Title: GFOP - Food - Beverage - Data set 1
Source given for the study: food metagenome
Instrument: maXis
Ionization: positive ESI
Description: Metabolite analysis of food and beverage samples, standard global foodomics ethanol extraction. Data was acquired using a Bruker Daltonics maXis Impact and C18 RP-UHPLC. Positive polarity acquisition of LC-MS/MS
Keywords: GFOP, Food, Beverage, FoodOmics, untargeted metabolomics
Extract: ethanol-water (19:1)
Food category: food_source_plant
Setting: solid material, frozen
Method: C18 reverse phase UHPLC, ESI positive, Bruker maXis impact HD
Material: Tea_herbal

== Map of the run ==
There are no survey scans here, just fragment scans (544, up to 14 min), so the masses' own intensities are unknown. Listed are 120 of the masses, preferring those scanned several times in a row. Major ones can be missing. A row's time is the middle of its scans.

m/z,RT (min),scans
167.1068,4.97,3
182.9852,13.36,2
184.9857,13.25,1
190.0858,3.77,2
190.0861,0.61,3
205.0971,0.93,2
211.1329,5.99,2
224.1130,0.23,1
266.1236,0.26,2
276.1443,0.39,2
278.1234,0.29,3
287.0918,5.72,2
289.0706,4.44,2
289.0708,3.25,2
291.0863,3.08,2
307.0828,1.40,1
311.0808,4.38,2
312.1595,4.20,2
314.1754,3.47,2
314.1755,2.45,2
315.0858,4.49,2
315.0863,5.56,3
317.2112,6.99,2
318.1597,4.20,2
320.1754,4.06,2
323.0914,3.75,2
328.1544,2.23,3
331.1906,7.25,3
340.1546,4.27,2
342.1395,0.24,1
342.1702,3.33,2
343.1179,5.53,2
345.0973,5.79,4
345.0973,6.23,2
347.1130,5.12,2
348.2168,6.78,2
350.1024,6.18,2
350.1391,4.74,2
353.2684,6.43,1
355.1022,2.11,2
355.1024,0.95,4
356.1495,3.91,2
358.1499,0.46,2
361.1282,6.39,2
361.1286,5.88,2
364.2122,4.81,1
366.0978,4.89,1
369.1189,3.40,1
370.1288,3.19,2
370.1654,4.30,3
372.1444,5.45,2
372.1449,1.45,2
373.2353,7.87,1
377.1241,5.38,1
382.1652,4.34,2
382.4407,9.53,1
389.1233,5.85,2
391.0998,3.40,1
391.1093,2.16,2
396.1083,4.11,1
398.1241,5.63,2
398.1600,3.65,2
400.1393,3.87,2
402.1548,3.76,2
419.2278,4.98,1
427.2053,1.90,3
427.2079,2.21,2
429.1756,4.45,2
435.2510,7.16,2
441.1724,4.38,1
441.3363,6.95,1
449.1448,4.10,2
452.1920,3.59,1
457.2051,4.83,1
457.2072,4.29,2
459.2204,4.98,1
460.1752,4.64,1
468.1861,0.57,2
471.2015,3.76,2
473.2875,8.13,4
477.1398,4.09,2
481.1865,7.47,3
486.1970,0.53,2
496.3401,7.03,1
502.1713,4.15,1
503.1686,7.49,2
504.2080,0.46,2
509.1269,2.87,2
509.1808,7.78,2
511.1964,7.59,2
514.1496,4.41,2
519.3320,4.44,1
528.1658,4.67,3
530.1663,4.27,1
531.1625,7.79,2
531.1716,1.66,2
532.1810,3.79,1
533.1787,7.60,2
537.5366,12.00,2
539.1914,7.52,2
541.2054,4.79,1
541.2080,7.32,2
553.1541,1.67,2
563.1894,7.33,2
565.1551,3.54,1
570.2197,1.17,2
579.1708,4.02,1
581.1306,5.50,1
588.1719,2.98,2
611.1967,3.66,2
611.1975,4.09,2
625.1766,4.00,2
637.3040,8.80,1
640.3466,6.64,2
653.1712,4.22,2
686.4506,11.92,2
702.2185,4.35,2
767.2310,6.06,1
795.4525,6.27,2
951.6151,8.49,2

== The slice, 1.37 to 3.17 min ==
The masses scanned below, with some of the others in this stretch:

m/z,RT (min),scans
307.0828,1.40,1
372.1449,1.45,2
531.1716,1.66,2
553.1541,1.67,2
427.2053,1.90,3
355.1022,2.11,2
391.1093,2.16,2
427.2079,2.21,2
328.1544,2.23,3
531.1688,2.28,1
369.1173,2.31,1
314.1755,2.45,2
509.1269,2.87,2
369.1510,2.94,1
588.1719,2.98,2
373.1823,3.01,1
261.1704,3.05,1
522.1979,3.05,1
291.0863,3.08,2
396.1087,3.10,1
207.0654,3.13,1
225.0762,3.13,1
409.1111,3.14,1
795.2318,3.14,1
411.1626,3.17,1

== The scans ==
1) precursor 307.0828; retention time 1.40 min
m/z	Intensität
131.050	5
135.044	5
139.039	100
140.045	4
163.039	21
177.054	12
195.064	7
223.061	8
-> Likely Epigallocatechin, Oc1cc(O)c2c(c1)OC(c1cc(O)c(O)c(O)c1)C(O)C2 or a close isomer (C15H14O7, [M+H]+). (p = 0.87).
Assigned peaks: 223.061 C11H11O5+ loss of C4H4O2 | 163.039 C9H7O3+ loss of C6H8O4 | 139.039 C7H7O3+ loss of C8H8O4 | 135.044 C8H7O2+ loss of C7H8O5 | 131.050 C9H7O+ loss of C6H8O6
Possible structures for C15H14O7 [M+H]+ (probability): 0.44 Epigallocatechin, Oc1cc(O)c2c(c1)OC(c1cc(O)c(O)c(O)c1)C(O)C2 | 0.56 other

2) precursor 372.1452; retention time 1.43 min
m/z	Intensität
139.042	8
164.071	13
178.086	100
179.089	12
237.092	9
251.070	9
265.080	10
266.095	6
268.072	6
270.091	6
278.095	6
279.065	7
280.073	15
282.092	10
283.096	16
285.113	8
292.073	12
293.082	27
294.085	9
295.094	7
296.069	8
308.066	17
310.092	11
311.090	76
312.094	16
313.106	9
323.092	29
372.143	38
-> Likely formula C20H21NO6 ([M+H]+, ion C20H22NO6+). (p = 0.95).
Assigned peaks: 372.143 C20H22NO6+ (precursor) | 323.092 C19H15O5+ | 293.082 C18H13O4+ | 292.073 C18H12O4+• | 285.113 C17H17O4+ loss of C3H5NO2 | 283.096 C17H15O4+ loss of C3H7NO2 | 282.092 C20H12NO+ | 280.073 C17H12O4+• | 279.065 C17H11O4+ | 270.091 C19H12NO+ | 251.070 C16H11O3+ loss of C4H11NO3 | 237.092 C16H13O2+ loss of C4H9NO4 | 178.086 C10H12NO2+ loss of C10H10O4 | 164.071 C9H10NO2+
Possible structures for C20H21NO6 [M+H]+ (probability): 0.20 COc1ccc2c(c1OC)C(=O)OC2C1c2cc(O)c(O)cc2CCN1C (in silico) | 0.80 other

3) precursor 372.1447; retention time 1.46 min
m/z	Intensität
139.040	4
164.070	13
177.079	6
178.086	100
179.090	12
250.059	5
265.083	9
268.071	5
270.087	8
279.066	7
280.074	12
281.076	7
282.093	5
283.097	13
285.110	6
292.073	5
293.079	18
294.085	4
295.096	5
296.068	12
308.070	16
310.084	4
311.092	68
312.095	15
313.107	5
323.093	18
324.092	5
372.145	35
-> Likely formula C20H21NO6 ([M+H]+, ion C20H22NO6+). (p = 0.95).
Assigned peaks: 372.145 C20H22NO6+ (precursor) | 323.093 C19H15O5+ | 313.107 C18H17O5+ loss of C2H5NO | 311.092 C18H15O5+ loss of C2H7NO | 296.068 C17H12O5+• | 295.096 C18H15O4+ loss of C2H7NO2 | 283.097 C17H15O4+ loss of C3H7NO2 | 280.074 C17H12O4+• | 279.066 C17H11O4+ | 178.086 C10H12NO2+ loss of C10H10O4 | 164.070 C9H10NO2+ | 139.040 C7H7O3+
Possible structures for C20H21NO6 [M+H]+ (probability): 0.20 COc1ccc2c(c1OC)C(=O)OC2C1c2cc(O)c(O)cc2CCN1C (in silico) | 0.80 other

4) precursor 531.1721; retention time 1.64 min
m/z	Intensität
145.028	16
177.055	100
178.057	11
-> Composition C23H31O14+; not identified further. (p = 1.00).
Assigned peaks: 177.055 C10H9O3+ | 145.028 C9H5O2+

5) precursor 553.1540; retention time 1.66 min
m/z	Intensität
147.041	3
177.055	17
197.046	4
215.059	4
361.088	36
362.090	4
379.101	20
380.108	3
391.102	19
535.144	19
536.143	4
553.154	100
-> Likely formula C23H30O14 ([M+Na]+, ion C23H30NaO14+). (p = 0.96).
Assigned peaks: 553.154 C23H30NaO14+ (precursor) | 535.144 C23H28NaO13+ loss of H2O | 391.102 C17H20NaO9+ loss of C6H10O5 | 379.101 C16H20NaO9+ loss of C7H10O5 | 197.046 C9H9O5+ | 177.055 C10H9O3+ | 147.041 C7H8NaO2+

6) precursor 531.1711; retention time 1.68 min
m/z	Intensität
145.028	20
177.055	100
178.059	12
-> Appears at about the same time as scan 5, and together they fit one molecule, C23H30O14, as [M+Na]+ there and [M+H]+ here. So this ion is probably C23H31O14+.
Assigned peaks: 177.055 C10H9O3+ | 145.028 C9H5O2+

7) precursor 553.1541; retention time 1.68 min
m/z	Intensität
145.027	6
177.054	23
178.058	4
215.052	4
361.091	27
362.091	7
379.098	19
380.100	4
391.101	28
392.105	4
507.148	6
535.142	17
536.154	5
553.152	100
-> Likely formula C23H30O14 ([M+Na]+, ion C23H30NaO14+). (p = 0.95).
Assigned peaks: 553.152 C23H30NaO14+ (precursor) | 535.142 C23H28NaO13+ loss of H2O | 507.148 C22H28NaO12+ loss of CH2O2 | 391.101 C17H20NaO9+ loss of C6H10O5 | 361.091 C16H18NaO8+ loss of C7H12O6 | 215.052 C7H12NaO6+ | 177.054 C10H9O3+

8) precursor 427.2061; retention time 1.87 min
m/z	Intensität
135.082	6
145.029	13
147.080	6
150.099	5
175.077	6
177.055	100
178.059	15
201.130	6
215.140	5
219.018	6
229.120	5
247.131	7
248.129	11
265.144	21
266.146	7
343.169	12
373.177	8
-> Likely formula C20H30N2O8 ([M+H]+, ion C20H31N2O8+). (p = 0.90). Class: Cinnamic acids and derivatives.
Assigned peaks: 373.177 C20H25N2O5+ loss of 3 H2O | 265.144 C15H21O4+ loss of C5H10N2O4 | 248.129 C14H18NO3+ loss of C6H13NO5 | 229.120 C10H17N2O4+ loss of C10H14O4 | 215.140 C10H19N2O3+ | 177.055 C10H9O3+ | 175.077 C11H11O2+ | 145.029 C9H5O2+
Possible structures for C20H30N2O8 [M+H]+ (probability): 0.21 COc1cc(C=CC(=O)NCCCCNCC(=O)C(O)C(O)C(O)CO)ccc1O (in silico) | 0.79 other

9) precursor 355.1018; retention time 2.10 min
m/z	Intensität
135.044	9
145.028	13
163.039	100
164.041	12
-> [M+H]+ of Chlorogenic Acid (C16H18O9); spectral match. O=C(C=Cc1ccc(O)c(O)c1)OC1CC(O)(C(=O)O)CC(O)C1O The spectrum does not separate it from Cryptochlorogenic acid (O=C(C=Cc1ccc(O)c(O)c1)OC1C(O)CC(O)(C(=O)O)CC1O).
Assigned peaks: 163.039 C9H7O3+ loss of C7H12O6 | 145.028 C9H5O2+ | 135.044 C8H7O2+

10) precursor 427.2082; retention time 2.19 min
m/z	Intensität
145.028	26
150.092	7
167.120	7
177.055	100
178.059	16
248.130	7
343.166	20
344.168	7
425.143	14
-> Likely formula C20H30N2O8 ([M+H]+, ion C20H31N2O8+). (p = 0.93).
Assigned peaks: 343.166 C19H23N2O4+ | 177.055 C10H9O3+ | 150.092 C9H12NO+
Possible structures for C20H30N2O8 [M+H]+ (probability): 0.21 COc1cc(C=CC(=O)NCCCCNCC(=O)C(O)C(O)C(O)CO)ccc1O (in silico) | 0.79 other

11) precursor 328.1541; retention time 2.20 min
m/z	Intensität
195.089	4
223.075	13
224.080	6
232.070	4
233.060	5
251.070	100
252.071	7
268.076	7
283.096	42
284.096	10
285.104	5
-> Composition C19H22NO4+; not identified further. (p = 1.00).
Assigned peaks: 251.070 C16H11O3+ | 233.060 C16H9O2+

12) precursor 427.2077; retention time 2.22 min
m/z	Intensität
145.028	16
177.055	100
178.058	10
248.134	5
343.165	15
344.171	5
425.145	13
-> Likely formula C20H30N2O8 ([M+H]+, ion C20H31N2O8+). (p = 0.94). Class: Cinnamic acids and derivatives.
Assigned peaks: 343.165 C19H23N2O4+ | 177.055 C10H9O3+ | 145.028 C9H5O2+
Possible structures for C20H30N2O8 [M+H]+ (probability): 0.21 COc1cc(C=CC(=O)NCCCCNCC(=O)C(O)C(O)C(O)CO)ccc1O (in silico) | 0.79 other

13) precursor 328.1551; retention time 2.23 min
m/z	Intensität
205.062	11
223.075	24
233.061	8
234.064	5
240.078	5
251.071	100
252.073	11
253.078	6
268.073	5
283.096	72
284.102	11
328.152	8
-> Composition C19H22NO4+; not identified further. (p = 1.00).
Assigned peaks: 328.152 C19H22NO4+ (precursor) | 283.096 C17H15O4+ loss of C2H7N | 251.071 C16H11O3+ | 233.061 C16H9O2+ | 223.075 C15H11O2+ loss of C4H11NO2

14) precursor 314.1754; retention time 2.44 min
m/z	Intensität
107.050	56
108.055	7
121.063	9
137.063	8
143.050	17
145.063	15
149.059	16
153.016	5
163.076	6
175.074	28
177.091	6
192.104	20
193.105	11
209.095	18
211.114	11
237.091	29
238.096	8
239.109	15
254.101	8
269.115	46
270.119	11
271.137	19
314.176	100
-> Ion formula probably C19H24NO3+. This spectrum alone may not be enough to confirm it.

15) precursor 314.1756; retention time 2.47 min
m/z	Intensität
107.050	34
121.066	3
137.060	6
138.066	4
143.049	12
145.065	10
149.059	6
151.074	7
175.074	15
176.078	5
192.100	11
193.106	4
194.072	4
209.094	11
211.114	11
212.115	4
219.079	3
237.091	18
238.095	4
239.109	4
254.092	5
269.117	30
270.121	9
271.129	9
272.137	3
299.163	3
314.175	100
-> Ion formula probably C19H24NO3+. This spectrum alone may not be enough to confirm it. (p = 0.76).
Assigned peaks: 314.175 C19H24NO3+ (precursor) | 269.117 C17H17O3+ loss of C2H7N | 237.091 C16H13O2+ | 194.072 C14H10O+• | 149.059 C9H9O2+ loss of C10H15NO | 145.065 C10H9O+ loss of C9H15NO2 | 143.049 C10H7O+ loss of C9H17NO2 | 137.060 C8H9O2+ loss of C11H15NO | 107.050 C7H7O+

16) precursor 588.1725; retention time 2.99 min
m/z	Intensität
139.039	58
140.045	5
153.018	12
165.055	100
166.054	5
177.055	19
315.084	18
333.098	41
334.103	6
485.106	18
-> Composition C28H30NO13+; not identified further. (p = 0.95).
Assigned peaks: 333.098 C17H17O7+ | 177.055 C10H9O3+ | 165.055 C9H9O3+ | 153.018 C7H5O4+ | 139.039 C7H7O3+

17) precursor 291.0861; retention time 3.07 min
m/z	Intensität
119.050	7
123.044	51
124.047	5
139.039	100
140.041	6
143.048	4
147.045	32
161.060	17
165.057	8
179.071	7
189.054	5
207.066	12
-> Level 2: epicatechin | C15H14O6 | [M+H]+ | Oc1cc(O)c2c(c1)OC(c1ccc(O)c(O)c1)C(O)C2 Alternative with the same formula: 3`,4,4`,5,7-Pentahydroxyflavan (Oc1cc(O)c2c(c1)OC(c1ccc(O)c(O)c1)CC2O).
Assigned peaks: 207.066 C11H11O4+ loss of C4H4O2 | 189.054 C11H9O3+ loss of C4H6O3 | 179.071 C10H11O3+ loss of C5H4O3 | 161.060 C10H9O2+ loss of C5H6O4 | 147.045 C9H7O2+ loss of C6H8O4 | 139.039 C7H7O3+ loss of C8H8O3 | 123.044 C7H7O2+ loss of C8H8O4 | 119.050 C8H7O+ loss of C7H8O5

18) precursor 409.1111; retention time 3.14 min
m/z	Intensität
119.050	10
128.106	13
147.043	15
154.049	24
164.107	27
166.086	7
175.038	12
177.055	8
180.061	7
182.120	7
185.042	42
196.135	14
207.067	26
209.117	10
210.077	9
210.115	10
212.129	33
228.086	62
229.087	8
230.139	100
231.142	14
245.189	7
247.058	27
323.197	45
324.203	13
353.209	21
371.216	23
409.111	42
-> Composition C17H22NaO10+; not identified further. A better scan would help confirm this. Some main peaks are unassigned, so the spectrum may be mixed.

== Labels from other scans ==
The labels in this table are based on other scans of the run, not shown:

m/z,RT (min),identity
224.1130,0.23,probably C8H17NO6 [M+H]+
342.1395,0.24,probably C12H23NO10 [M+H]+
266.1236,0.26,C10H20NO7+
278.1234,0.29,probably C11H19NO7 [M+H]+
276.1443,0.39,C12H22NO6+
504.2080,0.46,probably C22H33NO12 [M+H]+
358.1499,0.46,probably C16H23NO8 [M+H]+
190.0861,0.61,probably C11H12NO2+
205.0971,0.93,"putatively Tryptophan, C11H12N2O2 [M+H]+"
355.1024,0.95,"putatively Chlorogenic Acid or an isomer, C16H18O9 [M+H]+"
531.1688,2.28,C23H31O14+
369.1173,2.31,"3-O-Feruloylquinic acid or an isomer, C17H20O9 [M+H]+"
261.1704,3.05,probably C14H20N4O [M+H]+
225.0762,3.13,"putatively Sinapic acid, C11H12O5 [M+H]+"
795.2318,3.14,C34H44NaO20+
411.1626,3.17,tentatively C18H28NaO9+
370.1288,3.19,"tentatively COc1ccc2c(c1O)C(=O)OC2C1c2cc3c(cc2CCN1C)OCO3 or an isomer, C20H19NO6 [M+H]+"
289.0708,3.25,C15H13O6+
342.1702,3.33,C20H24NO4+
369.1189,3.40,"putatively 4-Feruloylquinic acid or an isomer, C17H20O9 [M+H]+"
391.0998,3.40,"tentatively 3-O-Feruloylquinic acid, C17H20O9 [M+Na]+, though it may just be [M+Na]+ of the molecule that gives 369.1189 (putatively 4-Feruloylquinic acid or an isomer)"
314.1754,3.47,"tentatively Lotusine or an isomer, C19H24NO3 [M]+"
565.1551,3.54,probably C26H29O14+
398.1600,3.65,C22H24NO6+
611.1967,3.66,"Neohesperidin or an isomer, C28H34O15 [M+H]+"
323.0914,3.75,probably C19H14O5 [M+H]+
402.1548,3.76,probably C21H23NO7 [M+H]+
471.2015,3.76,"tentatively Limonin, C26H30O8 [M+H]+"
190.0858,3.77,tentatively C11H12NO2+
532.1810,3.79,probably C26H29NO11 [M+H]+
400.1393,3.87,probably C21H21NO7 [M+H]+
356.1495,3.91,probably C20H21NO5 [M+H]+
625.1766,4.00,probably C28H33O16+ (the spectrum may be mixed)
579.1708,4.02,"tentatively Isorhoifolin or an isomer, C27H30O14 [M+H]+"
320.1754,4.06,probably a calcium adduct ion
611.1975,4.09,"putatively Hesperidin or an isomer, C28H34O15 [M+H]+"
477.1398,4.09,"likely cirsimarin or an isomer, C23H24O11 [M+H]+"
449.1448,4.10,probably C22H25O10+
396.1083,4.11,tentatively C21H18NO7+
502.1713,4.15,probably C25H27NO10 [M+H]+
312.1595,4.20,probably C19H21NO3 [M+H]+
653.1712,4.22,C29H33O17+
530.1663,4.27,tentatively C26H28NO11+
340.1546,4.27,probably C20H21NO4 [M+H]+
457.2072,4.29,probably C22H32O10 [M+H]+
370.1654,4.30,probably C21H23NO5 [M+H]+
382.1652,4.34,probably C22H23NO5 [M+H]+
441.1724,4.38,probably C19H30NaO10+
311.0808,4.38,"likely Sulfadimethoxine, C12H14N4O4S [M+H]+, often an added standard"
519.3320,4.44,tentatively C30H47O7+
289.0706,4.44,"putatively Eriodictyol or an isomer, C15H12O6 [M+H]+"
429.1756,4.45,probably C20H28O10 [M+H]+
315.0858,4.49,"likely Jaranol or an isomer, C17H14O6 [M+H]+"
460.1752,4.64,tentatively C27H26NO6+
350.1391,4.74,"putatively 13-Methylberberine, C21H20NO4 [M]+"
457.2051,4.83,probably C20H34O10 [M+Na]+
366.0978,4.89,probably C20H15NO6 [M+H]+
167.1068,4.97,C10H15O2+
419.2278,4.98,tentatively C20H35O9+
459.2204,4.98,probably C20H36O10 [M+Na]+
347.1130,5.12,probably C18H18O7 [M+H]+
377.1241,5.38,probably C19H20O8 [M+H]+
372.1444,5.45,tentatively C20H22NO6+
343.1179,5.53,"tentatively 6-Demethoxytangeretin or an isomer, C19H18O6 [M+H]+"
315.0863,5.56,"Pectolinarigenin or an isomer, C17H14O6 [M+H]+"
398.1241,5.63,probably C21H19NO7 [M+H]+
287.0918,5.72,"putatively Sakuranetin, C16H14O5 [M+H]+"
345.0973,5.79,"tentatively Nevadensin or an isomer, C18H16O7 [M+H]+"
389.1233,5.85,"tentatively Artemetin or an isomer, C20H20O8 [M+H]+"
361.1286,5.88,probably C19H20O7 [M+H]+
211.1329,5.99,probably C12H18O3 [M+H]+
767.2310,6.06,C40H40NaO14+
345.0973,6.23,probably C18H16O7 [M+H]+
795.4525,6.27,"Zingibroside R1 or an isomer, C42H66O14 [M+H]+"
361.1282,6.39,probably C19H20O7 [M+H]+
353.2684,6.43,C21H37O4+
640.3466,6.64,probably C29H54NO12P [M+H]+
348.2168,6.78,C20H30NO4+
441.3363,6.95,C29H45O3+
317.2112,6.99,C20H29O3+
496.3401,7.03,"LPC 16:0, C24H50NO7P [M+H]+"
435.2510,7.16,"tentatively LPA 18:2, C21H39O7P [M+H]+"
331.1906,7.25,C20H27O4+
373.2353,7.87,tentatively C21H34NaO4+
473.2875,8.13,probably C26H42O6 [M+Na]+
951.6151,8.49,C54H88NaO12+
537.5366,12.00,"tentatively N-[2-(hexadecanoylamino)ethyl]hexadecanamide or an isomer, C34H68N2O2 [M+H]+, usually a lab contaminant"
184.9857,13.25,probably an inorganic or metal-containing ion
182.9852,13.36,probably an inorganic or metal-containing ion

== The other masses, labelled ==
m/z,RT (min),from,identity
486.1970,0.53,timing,probably [M+H-H2O]+ of the molecule that gives 504.2080 (C22H33NO12)
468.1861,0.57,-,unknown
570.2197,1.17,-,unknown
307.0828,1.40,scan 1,"likely Epigallocatechin or an isomer, C15H14O7 [M+H]+"
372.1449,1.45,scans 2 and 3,probably C20H21NO6 [M+H]+
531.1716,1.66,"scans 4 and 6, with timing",probably [M+H]+ of the molecule that gives 553.1541 (C23H30O14)
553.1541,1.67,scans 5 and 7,probably C23H30O14 [M+Na]+
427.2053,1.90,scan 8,probably C20H30N2O8 [M+H]+
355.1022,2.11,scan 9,"putatively Chlorogenic Acid or an isomer, C16H18O9 [M+H]+"
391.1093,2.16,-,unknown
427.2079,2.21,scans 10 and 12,probably C20H30N2O8 [M+H]+
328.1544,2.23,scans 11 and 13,C19H22NO4+
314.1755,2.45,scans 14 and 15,tentatively C19H24NO3+
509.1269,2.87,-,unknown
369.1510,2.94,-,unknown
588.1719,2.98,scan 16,C28H30NO13+
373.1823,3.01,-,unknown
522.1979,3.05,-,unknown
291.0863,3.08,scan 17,"putatively epicatechin or an isomer, C15H14O6 [M+H]+"
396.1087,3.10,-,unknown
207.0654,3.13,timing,probably [M+H-H2O]+ of the molecule that gives 225.0762 (putatively Sinapic acid)
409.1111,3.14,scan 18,probably C17H22NaO10+ (the spectrum may be mixed)
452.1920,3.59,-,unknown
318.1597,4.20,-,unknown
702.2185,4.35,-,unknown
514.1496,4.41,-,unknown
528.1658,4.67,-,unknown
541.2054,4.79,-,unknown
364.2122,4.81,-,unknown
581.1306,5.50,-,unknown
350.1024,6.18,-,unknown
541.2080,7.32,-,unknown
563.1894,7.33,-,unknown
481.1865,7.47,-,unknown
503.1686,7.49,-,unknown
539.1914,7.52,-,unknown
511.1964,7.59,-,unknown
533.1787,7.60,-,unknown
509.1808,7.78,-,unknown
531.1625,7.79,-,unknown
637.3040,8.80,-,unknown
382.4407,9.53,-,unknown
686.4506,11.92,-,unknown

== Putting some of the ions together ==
- At 0.46 min, 2 masses probably come from one molecule, C22H33NO12: 504.2080 [M+H]+ and 486.1970 [M+H-H2O]+.
- At 1.67 min, 2 masses probably come from one molecule, C23H30O14: 553.1541 [M+Na]+ and 531.1716 [M+H]+.
- At 3.13 min, 2 masses probably come from one molecule, putatively Sinapic acid (C11H12O5): 225.0762 [M+H]+ and 207.0654 [M+H-H2O]+.